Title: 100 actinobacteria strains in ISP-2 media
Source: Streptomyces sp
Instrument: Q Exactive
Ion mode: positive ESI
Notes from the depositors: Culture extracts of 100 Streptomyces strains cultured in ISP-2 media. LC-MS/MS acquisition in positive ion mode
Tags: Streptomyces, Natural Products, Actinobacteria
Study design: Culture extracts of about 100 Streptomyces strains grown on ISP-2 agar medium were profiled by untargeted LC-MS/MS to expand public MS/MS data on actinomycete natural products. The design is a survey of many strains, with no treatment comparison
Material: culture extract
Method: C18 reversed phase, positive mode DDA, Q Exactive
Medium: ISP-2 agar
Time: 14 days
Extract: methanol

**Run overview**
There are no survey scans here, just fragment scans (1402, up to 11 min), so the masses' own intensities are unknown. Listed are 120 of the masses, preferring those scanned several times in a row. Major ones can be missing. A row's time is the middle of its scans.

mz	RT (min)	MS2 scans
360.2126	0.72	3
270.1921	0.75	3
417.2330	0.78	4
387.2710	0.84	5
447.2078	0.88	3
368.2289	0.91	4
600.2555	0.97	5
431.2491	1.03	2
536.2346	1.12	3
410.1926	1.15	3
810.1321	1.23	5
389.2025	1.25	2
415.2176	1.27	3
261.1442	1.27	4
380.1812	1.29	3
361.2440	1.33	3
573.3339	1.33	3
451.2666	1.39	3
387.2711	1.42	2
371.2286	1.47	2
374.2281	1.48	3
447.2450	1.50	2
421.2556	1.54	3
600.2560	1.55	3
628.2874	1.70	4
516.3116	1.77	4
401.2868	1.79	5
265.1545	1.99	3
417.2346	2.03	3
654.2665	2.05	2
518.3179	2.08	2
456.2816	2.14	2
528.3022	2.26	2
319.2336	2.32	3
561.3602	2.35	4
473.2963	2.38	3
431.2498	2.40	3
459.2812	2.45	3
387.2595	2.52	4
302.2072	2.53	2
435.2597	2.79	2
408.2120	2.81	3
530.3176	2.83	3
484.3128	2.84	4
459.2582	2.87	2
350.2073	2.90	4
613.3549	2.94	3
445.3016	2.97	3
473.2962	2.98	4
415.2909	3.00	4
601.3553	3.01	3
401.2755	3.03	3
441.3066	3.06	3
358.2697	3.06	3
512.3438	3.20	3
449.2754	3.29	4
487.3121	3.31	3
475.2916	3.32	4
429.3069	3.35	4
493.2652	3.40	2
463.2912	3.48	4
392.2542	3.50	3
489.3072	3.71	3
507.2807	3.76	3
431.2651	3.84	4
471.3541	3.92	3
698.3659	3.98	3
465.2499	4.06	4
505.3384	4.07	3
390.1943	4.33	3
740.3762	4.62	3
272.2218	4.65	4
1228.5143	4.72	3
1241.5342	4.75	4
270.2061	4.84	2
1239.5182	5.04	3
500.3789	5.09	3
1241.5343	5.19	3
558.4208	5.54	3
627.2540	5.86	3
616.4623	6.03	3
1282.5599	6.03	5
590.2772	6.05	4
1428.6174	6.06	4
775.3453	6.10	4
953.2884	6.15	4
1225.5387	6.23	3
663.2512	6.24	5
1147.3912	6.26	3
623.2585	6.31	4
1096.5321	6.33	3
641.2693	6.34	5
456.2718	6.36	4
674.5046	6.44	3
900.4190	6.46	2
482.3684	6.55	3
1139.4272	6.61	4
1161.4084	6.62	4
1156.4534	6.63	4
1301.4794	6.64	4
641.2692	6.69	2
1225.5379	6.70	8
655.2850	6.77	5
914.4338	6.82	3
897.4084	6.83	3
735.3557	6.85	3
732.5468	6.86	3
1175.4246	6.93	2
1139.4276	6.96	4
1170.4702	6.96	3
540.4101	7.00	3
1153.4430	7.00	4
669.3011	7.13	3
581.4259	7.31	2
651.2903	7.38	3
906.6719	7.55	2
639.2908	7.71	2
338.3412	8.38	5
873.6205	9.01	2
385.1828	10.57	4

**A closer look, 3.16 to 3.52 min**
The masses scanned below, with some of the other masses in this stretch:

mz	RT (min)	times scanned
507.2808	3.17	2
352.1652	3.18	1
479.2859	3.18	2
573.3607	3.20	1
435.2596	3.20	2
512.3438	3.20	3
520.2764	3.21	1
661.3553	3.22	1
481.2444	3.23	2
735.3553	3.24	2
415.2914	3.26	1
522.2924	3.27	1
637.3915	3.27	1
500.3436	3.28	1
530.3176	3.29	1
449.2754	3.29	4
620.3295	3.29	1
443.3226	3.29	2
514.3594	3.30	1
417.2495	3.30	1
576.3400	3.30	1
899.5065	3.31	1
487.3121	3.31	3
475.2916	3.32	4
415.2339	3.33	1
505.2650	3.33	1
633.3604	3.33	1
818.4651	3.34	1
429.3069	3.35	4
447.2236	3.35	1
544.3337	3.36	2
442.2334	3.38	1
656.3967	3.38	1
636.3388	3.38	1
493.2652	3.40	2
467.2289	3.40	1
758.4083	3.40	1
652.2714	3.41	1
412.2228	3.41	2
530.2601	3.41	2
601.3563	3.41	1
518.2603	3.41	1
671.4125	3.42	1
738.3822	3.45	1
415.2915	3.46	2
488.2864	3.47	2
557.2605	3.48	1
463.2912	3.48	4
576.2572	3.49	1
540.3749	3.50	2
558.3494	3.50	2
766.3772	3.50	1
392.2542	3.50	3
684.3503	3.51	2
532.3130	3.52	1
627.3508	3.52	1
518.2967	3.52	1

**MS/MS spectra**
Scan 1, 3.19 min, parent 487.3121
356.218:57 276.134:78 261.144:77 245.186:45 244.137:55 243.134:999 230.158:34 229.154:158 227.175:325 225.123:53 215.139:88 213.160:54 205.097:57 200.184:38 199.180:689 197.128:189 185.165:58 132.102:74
Ion C23H43N4O7+, likely [M+H]+ of C23H42N4O7; structure open. Confidence 0.93.
Fragment ions:
  356.218 = C17H30N3O5+
  261.144 = C11H21N2O5+
  245.186 = C12H25N2O3+
  243.134 = C11H19N2O4+
  229.154 = C11H21N2O3+
  227.175 = C12H23N2O2+
  225.123 = C11H17N2O3+
  215.139 = C10H19N2O3+
  213.160 = C11H21N2O2+
  205.097 = C11H13N2O2+
  199.180 = C11H23N2O+
  197.128 = C10H17N2O2+
  185.165 = C10H21N2O+
  132.102 = C6H14NO2+

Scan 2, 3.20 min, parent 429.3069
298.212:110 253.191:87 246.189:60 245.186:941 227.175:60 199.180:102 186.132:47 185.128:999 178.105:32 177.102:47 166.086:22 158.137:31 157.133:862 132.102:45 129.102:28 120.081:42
Ion C21H41N4O5+, likely [M+H]+ of C21H40N4O5; structure open. Confidence 0.98. Class: Polypeptides.
Fragment ions:
  298.212 = C15H28N3O3+
  253.191 = C14H25N2O2+
  245.186 = C12H25N2O3+
  227.175 = C12H23N2O2+
  199.180 = C11H23N2O+
  185.128 = C9H17N2O2+
  177.102 = C10H13N2O+
  157.133 = C8H17N2O+
  132.102 = C6H14NO2+
  120.081 = C8H10N+

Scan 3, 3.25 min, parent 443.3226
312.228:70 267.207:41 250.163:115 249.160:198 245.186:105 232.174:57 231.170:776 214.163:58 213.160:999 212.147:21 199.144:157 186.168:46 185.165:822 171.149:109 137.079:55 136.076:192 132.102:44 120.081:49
Ion C22H43N4O5+, likely [M+H]+ of C22H42N4O5; structure open. Confidence 0.97.
Fragment ions:
  312.228 = C16H30N3O3+
  267.207 = C15H27N2O2+
  245.186 = C12H25N2O3+
  231.170 = C11H23N2O3+
  213.160 = C11H21N2O2+
  199.144 = C10H19N2O2+
  185.165 = C10H21N2O+
  171.149 = C9H19N2O+
  136.076 = C8H10NO+
  132.102 = C6H14NO2+
  120.081 = C8H10N+

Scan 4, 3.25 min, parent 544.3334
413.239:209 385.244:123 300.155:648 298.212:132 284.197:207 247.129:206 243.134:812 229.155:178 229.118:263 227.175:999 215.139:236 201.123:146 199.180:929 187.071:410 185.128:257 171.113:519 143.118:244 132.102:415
Not annotated.

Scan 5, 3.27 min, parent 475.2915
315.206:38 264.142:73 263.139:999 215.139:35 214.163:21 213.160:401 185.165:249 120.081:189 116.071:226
Ion C25H39N4O5+, likely [M+H]+ of C25H38N4O5; structure open. Confidence 0.98. Class: Polypeptides.
Fragment ions:
  263.139 = C14H19N2O3+
  213.160 = C11H21N2O2+
  185.165 = C10H21N2O+
  120.081 = C8H10N+
  116.071 = C5H10NO2+
Candidates for C25H38N4O5 [M+H]+, with the chance of each:
  0.06 CC(C)CC(N)C(=O)NC(C(=O)NC(Cc1ccccc1)C(=O)N1CCCC1C(=O)O)C(C)C (in silico)
  0.04 CCC(C)C(N)C(=O)NC(C(=O)NC(Cc1ccccc1)C(=O)N1CCCC1C(=O)O)C(C)C (in silico)
  0.90 not listed

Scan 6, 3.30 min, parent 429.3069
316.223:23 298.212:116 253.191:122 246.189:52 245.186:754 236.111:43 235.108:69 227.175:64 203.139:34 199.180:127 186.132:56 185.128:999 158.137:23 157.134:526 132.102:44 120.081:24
Ion C21H41N4O5+, likely [M+H]+ of C21H40N4O5; structure open. Confidence 0.98. Class: Polypeptides.
Fragment ions:
  298.212 = C15H28N3O3+
  253.191 = C14H25N2O2+
  245.186 = C12H25N2O3+
  235.108 = C12H15N2O3+
  227.175 = C12H23N2O2+
  199.180 = C11H23N2O+
  185.128 = C9H17N2O2+
  157.134 = C8H17N2O+
  132.102 = C6H14NO2+

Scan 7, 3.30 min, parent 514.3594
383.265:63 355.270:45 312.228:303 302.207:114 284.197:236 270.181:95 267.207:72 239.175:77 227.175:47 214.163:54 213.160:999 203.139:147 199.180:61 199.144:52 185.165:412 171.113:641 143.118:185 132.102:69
Ion C25H48N5O6+, likely [M+H]+ of C25H47N5O6; structure open. Confidence 1.00.
Fragment ions:
  383.265 = C19H35N4O4+
  355.270 = C18H35N4O3+
  312.228 = C16H30N3O3+
  302.207 = C14H28N3O4+
  284.197 = C14H26N3O3+
  270.181 = C13H24N3O3+
  267.207 = C15H27N2O2+
  239.175 = C13H23N2O2+
  227.175 = C12H23N2O2+
  213.160 = C11H21N2O2+
  203.139 = C9H19N2O3+
  199.180 = C11H23N2O+
  199.144 = C10H19N2O2+
  185.165 = C10H21N2O+
  171.113 = C8H15N2O2+
  143.118 = C7H15N2O+
  132.102 = C6H14NO2+

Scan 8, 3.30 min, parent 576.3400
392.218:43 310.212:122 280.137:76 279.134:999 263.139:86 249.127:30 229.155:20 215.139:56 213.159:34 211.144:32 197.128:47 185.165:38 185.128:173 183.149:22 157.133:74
Ion C29H46N5O7+, likely [M+H]+ of C29H45N5O7; structure open. Confidence 0.93.
Fragment ions:
  392.218 = C20H30N3O5+
  310.212 = C16H28N3O3+
  279.134 = C14H19N2O4+
  263.139 = C14H19N2O3+
  215.139 = C10H19N2O3+
  197.128 = C10H17N2O2+
  185.128 = C9H17N2O2+
  157.133 = C8H17N2O+

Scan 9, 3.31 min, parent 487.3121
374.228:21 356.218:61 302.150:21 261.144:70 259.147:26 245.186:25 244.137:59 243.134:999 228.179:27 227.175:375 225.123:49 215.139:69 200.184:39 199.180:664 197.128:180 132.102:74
Ion C23H43N4O7+, likely [M+H]+ of C23H42N4O7; structure open. Confidence 0.95.
Fragment ions:
  356.218 = C17H30N3O5+
  261.144 = C11H21N2O5+
  243.134 = C11H19N2O4+
  227.175 = C12H23N2O2+
  225.123 = C11H17N2O3+
  215.139 = C10H19N2O3+
  199.180 = C11H23N2O+
  197.128 = C10H17N2O2+
  132.102 = C6H14NO2+

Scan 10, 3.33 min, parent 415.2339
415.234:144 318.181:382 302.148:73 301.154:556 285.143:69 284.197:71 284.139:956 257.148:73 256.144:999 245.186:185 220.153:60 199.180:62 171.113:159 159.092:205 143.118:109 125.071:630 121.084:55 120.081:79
Tentatively CCC(C)C(NC(=O)C(Cc1c[nH]c2ccccc12)NC(=O)C1CCCN1)C(=O)O or a related isomer (C22H30N4O4, [M+H]+). Confidence 0.51. Class: Carboxylic acids and derivatives.
Fragment ions:
  415.234 = C22H31N4O4+ precursor
  318.181 = C17H24N3O3+
  301.154 = C17H21N2O3+
  284.197 = C14H26N3O3+
  284.139 = C16H18N3O2+
  256.144 = C15H18N3O+
  245.186 = C12H25N2O3+
  199.180 = C11H23N2O+
  171.113 = C8H15N2O2+
  159.092 = C10H11N2+
  143.118 = C7H15N2O+
  125.071 = C6H9N2O+
  120.081 = C8H10N+

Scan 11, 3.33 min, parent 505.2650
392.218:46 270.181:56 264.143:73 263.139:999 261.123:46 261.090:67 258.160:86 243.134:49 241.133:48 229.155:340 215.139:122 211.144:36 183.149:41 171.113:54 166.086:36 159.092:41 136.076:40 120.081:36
The ion is C25H37N4O7+. Another ion of the same compound would help confirm this. Confidence 0.91.
Fragment ions:
  392.218 = C20H30N3O5+
  270.181 = C13H24N3O3+
  263.139 = C14H19N2O3+
  261.123 = C14H17N2O3+
  261.090 = C18H13O2+
  258.160 = C15H20N3O+
  243.134 = C11H19N2O4+
  241.133 = C15H17N2O+
  229.155 = C11H21N2O3+
  215.139 = C10H19N2O3+
  183.149 = C10H19N2O+
  171.113 = C8H15N2O2+
  159.092 = C10H11N2+
  136.076 = C8H10NO+

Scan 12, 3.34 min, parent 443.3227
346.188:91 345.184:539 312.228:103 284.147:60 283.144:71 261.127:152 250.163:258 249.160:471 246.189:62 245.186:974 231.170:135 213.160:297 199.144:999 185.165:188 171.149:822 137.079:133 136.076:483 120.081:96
Ion C22H43N4O5+, likely [M+H]+ of C22H42N4O5; structure open. Confidence 0.97.
Fragment ions:
  312.228 = C16H30N3O3+
  245.186 = C12H25N2O3+
  231.170 = C11H23N2O3+
  213.160 = C11H21N2O2+
  199.144 = C10H19N2O2+
  185.165 = C10H21N2O+
  171.149 = C9H19N2O+
  136.076 = C8H10NO+
  120.081 = C8H10N+

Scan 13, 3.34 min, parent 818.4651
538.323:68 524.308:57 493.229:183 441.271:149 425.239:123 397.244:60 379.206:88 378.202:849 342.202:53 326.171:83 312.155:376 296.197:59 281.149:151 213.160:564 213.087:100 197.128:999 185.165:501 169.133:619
Ion formula probably C40H64N7O11+. Confidence 0.56.
Fragment ions:
  493.229 = C23H33N4O8+
  296.197 = C15H26N3O3+
  213.160 = C11H21N2O2+
  213.087 = C9H13N2O4+
  197.128 = C10H17N2O2+
  185.165 = C10H21N2O+
  169.133 = C9H17N2O+

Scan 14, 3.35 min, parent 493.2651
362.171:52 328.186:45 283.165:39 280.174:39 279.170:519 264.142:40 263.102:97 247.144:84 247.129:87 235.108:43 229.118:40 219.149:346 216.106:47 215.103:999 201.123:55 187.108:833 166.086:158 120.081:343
Ion C24H37N4O7+, likely [M+H]+ of C24H36N4O7; structure open. Confidence 0.92. Class: Polypeptides.
Fragment ions:
  362.171 = C18H24N3O5+
  328.186 = C15H26N3O5+
  279.170 = C15H23N2O3+
  263.102 = C13H15N2O4+
  247.144 = C14H19N2O2+
  247.129 = C10H19N2O5+
  235.108 = C12H15N2O3+
  219.149 = C13H19N2O+
  215.103 = C9H15N2O4+
  201.123 = C9H17N2O3+
  187.108 = C8H15N2O3+
  166.086 = C9H12NO2+
  120.081 = C8H10N+
Candidates for C24H36N4O7 [M+H]+, with the chance of each:
  0.07 CC(C)CC(NC(=O)C(Cc1ccccc1)NC(=O)C(NC(=O)C(N)CC(=O)O)C(C)C)C(=O)O (in silico)
  0.03 CCC(C)C(NC(=O)C(Cc1ccccc1)NC(=O)C(NC(=O)C(N)CC(=O)O)C(C)C)C(=O)O (in silico)
  0.90 not listed

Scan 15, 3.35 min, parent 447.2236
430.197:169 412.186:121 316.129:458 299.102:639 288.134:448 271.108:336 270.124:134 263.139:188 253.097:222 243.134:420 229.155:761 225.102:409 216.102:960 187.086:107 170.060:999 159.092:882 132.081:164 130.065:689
Ion C22H31N4O6+, likely [M+H]+ of C22H30N4O6; structure open. Confidence 0.95.
Fragment ions:
  430.197 = C22H28N3O6+
  412.186 = C22H26N3O5+
  316.129 = C16H18N3O4+
  299.102 = C16H15N2O4+
  288.134 = C15H18N3O3+
  271.108 = C15H15N2O3+
  270.124 = C15H16N3O2+
  263.139 = C14H19N2O3+
  253.097 = C15H13N2O2+
  243.134 = C11H19N2O4+
  229.155 = C11H21N2O3+
  225.102 = C14H13N2O+
  216.102 = C13H14NO2+
  187.086 = C11H11N2O+
  170.060 = C11H8NO+
  159.092 = C10H11N2+
  132.081 = C9H10N+
  130.065 = C9H8N+
Candidates for C22H30N4O6 [M+H]+, with the chance of each:
  0.13 CC(C)CC(NC(=O)C(CCC(=O)O)NC(=O)C(N)Cc1c[nH]c2ccccc12)C(=O)O
  0.07 CCC(C)C(NC(=O)C(CCC(=O)O)NC(=O)C(N)Cc1c[nH]c2ccccc12)C(=O)O
  0.80 not listed

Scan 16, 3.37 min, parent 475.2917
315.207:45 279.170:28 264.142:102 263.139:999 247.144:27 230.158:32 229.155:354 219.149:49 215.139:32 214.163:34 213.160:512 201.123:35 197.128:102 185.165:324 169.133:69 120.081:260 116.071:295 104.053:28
Ion C25H39N4O5+, likely [M+H]+ of C25H38N4O5; structure open. Confidence 0.97. Class: Polypeptides.
Fragment ions:
  315.207 = C19H27N2O2+
  263.139 = C14H19N2O3+
  229.155 = C11H21N2O3+
  219.149 = C13H19N2O+
  213.160 = C11H21N2O2+
  197.128 = C10H17N2O2+
  185.165 = C10H21N2O+
  169.133 = C9H17N2O+
  120.081 = C8H10N+
  116.071 = C5H10NO2+
Candidates for C25H38N4O5 [M+H]+, with the chance of each:
  0.06 CC(C)CC(N)C(=O)NC(C(=O)NC(Cc1ccccc1)C(=O)N1CCCC1C(=O)O)C(C)C (in silico)
  0.04 CCC(C)C(N)C(=O)NC(C(=O)NC(Cc1ccccc1)C(=O)N1CCCC1C(=O)O)C(C)C (in silico)
  0.90 not listed

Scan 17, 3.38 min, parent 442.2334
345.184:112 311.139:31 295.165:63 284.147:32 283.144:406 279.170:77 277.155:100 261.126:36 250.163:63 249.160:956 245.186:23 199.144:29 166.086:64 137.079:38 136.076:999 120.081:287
Ion C24H32N3O5+, likely [M+H]+ of C24H31N3O5; structure open. Confidence 0.93. Class: Carboxylic acids and derivatives.
Fragment ions:
  345.184 = C22H23N3O+•
  295.165 = C15H23N2O4+
  283.144 = C17H19N2O2+
  279.170 = C15H23N2O3+
  277.155 = C15H21N2O3+
  249.160 = C14H21N2O2+
  166.086 = C9H12NO2+
  136.076 = C8H10NO+
  120.081 = C8H10N+
Candidates for C24H31N3O5 [M+H]+, with the chance of each:
  0.09 Tyr-Phe-Leu, CC(C)CC(NC(=O)C(Cc1ccccc1)NC(=O)C(N)Cc1ccc(O)cc1)C(=O)O
  0.08 Phe-Tyr-Leu, CC(C)CC(NC(=O)C(Cc1ccc(O)cc1)NC(=O)C(N)Cc1ccccc1)C(=O)O
  0.06 Phe-Tyr-Ile, CCC(C)C(NC(=O)C(Cc1ccc(O)cc1)NC(=O)C(N)Cc1ccccc1)C(=O)O
  0.04 Tyr-Phe-Ile, CCC(C)C(NC(=O)C(Cc1ccccc1)NC(=O)C(N)Cc1ccc(O)cc1)C(=O)O
  0.73 not listed

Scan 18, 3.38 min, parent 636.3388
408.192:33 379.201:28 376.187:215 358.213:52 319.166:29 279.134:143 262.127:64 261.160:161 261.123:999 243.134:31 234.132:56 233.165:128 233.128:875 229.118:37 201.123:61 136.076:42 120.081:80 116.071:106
Ion C34H46N5O7+, likely [M+H]+ of C34H45N5O7; structure open. Confidence 0.98.
Fragment ions:
  376.187 = C19H26N3O5+
  358.213 = C20H28N3O3+
  279.134 = C14H19N2O4+
  261.160 = C15H21N2O2+
  261.123 = C14H17N2O3+
  233.165 = C14H21N2O+
  233.128 = C13H17N2O2+
  201.123 = C9H17N2O3+
  136.076 = C8H10NO+
  120.081 = C8H10N+
  116.071 = C5H10NO2+
Candidates for C34H45N5O7 [M+H]+, with the chance of each:
  0.07 CCC(C)C(NC(=O)C(N)Cc1ccccc1)C(=O)N1CCCC1C(=O)NC(Cc1ccc(O)cc1)C(=O)N1CCCC1C(=O)O (in silico)
  0.05 CC(C)CC(NC(=O)C(N)Cc1ccccc1)C(=O)N1CCCC1C(=O)NC(Cc1ccc(O)cc1)C(=O)N1CCCC1C(=O)O (in silico)
  0.88 not listed

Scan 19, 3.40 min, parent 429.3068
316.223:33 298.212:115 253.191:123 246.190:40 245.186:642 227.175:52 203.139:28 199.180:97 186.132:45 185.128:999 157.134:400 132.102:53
Ion C21H41N4O5+, likely [M+H]+ of C21H40N4O5; structure open. Confidence 0.98. Class: Polypeptides.
Fragment ions:
  298.212 = C15H28N3O3+
  253.191 = C14H25N2O2+
  245.186 = C12H25N2O3+
  227.175 = C12H23N2O2+
  199.180 = C11H23N2O+
  185.128 = C9H17N2O2+
  157.134 = C8H17N2O+
  132.102 = C6H14NO2+

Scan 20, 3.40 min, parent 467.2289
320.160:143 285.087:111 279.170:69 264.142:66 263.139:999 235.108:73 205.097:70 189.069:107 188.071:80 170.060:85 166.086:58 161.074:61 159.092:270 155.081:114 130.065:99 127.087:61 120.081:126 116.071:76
Ion C25H31N4O5+, likely [M+H]+ of C25H30N4O5; structure open. Confidence 0.81.
Fragment ions:
  320.160 = C16H22N3O4+
  285.087 = C15H13N2O4+
  279.170 = C15H23N2O3+
  263.139 = C14H19N2O3+
  235.108 = C12H15N2O3+
  205.097 = C11H13N2O2+
  189.069 = C15H9+
  188.071 = C11H10NO2+
  170.060 = C11H8NO+
  166.086 = C9H12NO2+
  159.092 = C10H11N2+
  155.081 = C7H11N2O2+
  130.065 = C9H8N+
  127.087 = C6H11N2O+
  120.081 = C8H10N+
  116.071 = C5H10NO2+
Candidates for C25H30N4O5 [M+H]+, with the chance of each:
  0.22 NC(Cc1ccccc1)C(=O)NCC(=O)N1CCCC1C(=O)NC(Cc1ccccc1)C(=O)O (in silico)
  0.78 not listed

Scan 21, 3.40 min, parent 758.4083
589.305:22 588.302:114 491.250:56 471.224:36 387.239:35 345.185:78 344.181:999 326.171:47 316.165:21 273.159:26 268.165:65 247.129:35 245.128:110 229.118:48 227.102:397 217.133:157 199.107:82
Ion C37H56N7O10+, likely [M+H]+ of C37H55N7O10; structure open. Confidence 0.87. Class: Carboxylic acids and derivatives.
Fragment ions:
  588.302 = C29H42N5O8+
  491.250 = C24H35N4O7+
  268.165 = C13H22N3O3+
  245.128 = C14H17N2O2+
  229.118 = C10H17N2O4+
  227.102 = C10H15N2O4+
  217.133 = C13H17N2O+
  199.107 = C9H15N2O3+
Candidates for C37H55N7O10 [M+H]+, with the chance of each:
  0.22 CC(NC(=O)C(N)C(C)C)C(=O)N1CCCC1C(=O)NC(Cc1ccccc1)C(=O)N1CCCC1C(=O)NC(CCC(=O)O)C(=O)NC(C(=O)O)C(C)C (in silico)
  0.78 not listed

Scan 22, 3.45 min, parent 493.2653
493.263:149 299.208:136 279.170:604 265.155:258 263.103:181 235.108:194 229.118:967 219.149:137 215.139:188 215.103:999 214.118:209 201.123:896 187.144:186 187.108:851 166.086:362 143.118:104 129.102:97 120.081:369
Ion C24H37N4O7+, likely [M+H]+ of C24H36N4O7; structure open. Confidence 0.94. Class: Polypeptides.
Fragment ions:
  493.263 = C24H37N4O7+ precursor
  299.208 = C14H27N4O3+
  279.170 = C15H23N2O3+
  265.155 = C14H21N2O3+
  263.103 = C13H15N2O4+
  235.108 = C12H15N2O3+
  229.118 = C10H17N2O4+
  219.149 = C13H19N2O+
  215.139 = C10H19N2O3+
  215.103 = C9H15N2O4+
  214.118 = C9H16N3O3+
  201.123 = C9H17N2O3+
  187.144 = C9H19N2O2+
  187.108 = C8H15N2O3+
  166.086 = C9H12NO2+
  143.118 = C7H15N2O+
  129.102 = C6H13N2O+
  120.081 = C8H10N+

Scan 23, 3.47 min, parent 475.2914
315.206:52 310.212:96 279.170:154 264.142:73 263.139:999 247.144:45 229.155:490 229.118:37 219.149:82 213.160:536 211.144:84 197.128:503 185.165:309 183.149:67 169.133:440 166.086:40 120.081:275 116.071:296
Ion C25H39N4O5+, likely [M+H]+ of C25H38N4O5; structure open. Confidence 0.94.
Fragment ions:
  315.206 = C19H27N2O2+
  310.212 = C16H28N3O3+
  279.170 = C15H23N2O3+
  263.139 = C14H19N2O3+
  247.144 = C14H19N2O2+
  229.155 = C11H21N2O3+
  219.149 = C13H19N2O+
  213.160 = C11H21N2O2+
  211.144 = C11H19N2O2+
  197.128 = C10H17N2O2+
  185.165 = C10H21N2O+
  183.149 = C10H19N2O+
  169.133 = C9H17N2O+
  120.081 = C8H10N+
  116.071 = C5H10NO2+
Candidates for C25H38N4O5 [M+H]+, with the chance of each:
  0.06 CC(C)CC(N)C(=O)NC(C(=O)NC(Cc1ccccc1)C(=O)N1CCCC1C(=O)O)C(C)C (in silico)
  0.04 CCC(C)C(N)C(=O)NC(C(=O)NC(Cc1ccccc1)C(=O)N1CCCC1C(=O)O)C(C)C (in silico)
  0.90 not listed

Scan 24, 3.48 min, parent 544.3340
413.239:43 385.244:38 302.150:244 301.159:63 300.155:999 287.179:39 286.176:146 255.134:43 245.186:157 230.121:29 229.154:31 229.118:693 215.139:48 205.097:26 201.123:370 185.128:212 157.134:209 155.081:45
Ion C25H46N5O8+, likely [M+H]+ of C25H45N5O8; structure open. Confidence 0.95.
Fragment ions:
  413.239 = C19H33N4O6+
  300.155 = C13H22N3O5+
  286.176 = C13H24N3O4+
  255.134 = C12H19N2O4+
  245.186 = C12H25N2O3+
  229.118 = C10H17N2O4+
  215.139 = C10H19N2O3+
  201.123 = C9H17N2O3+
  185.128 = C9H17N2O2+
  157.134 = C8H17N2O+
  155.081 = C7H11N2O2+

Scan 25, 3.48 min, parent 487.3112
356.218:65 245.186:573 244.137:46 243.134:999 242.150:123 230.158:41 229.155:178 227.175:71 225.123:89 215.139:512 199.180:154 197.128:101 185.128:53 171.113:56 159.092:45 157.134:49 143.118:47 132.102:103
Ion C23H43N4O7+, likely [M+H]+ of C23H42N4O7; structure open. Confidence 0.96.
Fragment ions:
  356.218 = C17H30N3O5+
  245.186 = C12H25N2O3+
  243.134 = C11H19N2O4+
  242.150 = C11H20N3O3+
  229.155 = C11H21N2O3+
  227.175 = C12H23N2O2+
  225.123 = C11H17N2O3+
  215.139 = C10H19N2O3+
  199.180 = C11H23N2O+
  197.128 = C10H17N2O2+
  185.128 = C9H17N2O2+
  171.113 = C8H15N2O2+
  159.092 = C10H11N2+
  157.134 = C8H17N2O+
  143.118 = C7H15N2O+
  132.102 = C6H14NO2+

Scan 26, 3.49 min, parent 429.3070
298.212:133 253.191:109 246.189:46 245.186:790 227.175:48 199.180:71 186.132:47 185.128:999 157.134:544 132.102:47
Ion C21H41N4O5+, likely [M+H]+ of C21H40N4O5; structure open. Confidence 0.98. Class: Polypeptides.
Fragment ions:
  298.212 = C15H28N3O3+
  253.191 = C14H25N2O2+
  245.186 = C12H25N2O3+
  227.175 = C12H23N2O2+
  199.180 = C11H23N2O+
  185.128 = C9H17N2O2+
  157.134 = C8H17N2O+
  132.102 = C6H14NO2+

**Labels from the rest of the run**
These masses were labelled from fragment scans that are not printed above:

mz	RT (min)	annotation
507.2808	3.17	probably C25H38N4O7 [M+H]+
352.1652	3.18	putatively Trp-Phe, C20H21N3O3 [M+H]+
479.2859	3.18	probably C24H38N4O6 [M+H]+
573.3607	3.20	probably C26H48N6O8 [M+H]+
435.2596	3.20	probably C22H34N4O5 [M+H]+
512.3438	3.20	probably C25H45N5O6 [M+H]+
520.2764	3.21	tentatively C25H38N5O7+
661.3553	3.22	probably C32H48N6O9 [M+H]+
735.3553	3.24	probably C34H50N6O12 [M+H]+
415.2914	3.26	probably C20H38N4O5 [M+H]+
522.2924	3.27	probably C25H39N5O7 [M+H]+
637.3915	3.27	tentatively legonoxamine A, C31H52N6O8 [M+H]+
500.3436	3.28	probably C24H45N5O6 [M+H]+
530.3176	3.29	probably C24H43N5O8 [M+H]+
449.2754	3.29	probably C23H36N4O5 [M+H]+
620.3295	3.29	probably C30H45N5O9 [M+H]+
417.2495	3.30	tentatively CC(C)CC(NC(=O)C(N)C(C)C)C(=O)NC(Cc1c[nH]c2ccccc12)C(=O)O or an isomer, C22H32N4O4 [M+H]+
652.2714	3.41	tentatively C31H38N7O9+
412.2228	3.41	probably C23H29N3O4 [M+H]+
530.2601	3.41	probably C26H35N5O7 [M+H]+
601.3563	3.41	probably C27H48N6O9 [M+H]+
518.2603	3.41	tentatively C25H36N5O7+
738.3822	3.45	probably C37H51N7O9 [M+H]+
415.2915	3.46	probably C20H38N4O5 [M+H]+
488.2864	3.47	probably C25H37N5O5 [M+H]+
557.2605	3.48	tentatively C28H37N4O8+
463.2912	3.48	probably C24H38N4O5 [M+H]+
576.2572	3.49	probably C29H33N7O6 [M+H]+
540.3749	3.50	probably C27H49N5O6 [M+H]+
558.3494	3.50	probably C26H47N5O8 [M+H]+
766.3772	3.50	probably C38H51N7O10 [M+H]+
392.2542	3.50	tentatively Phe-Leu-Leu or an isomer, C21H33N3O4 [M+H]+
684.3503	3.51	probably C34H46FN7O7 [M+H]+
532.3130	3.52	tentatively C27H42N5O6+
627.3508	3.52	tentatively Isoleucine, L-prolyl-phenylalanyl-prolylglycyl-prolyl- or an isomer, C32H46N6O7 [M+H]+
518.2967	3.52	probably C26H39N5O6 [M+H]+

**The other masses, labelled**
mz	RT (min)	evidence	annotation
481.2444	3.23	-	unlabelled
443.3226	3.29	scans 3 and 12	probably C22H42N4O5 [M+H]+
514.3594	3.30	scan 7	probably C25H47N5O6 [M+H]+
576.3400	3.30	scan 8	probably C29H45N5O7 [M+H]+
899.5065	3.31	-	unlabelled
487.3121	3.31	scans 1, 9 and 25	probably C23H42N4O7 [M+H]+
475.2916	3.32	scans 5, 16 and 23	probably C25H38N4O5 [M+H]+
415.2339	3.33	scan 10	tentatively CCC(C)C(NC(=O)C(Cc1c[nH]c2ccccc12)NC(=O)C1CCCN1)C(=O)O or an isomer, C22H30N4O4 [M+H]+
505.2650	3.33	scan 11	probably C25H37N4O7+
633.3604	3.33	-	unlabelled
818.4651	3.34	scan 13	tentatively C40H64N7O11+
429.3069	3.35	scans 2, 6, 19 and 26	probably C21H40N4O5 [M+H]+
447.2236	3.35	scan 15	probably C22H30N4O6 [M+H]+
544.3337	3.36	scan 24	probably C25H45N5O8 [M+H]+
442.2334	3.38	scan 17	probably C24H31N3O5 [M+H]+
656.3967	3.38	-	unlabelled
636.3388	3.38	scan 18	probably C34H45N5O7 [M+H]+
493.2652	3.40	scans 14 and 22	probably C24H36N4O7 [M+H]+
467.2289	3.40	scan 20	probably C25H30N4O5 [M+H]+
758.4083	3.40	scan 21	probably C37H55N7O10 [M+H]+
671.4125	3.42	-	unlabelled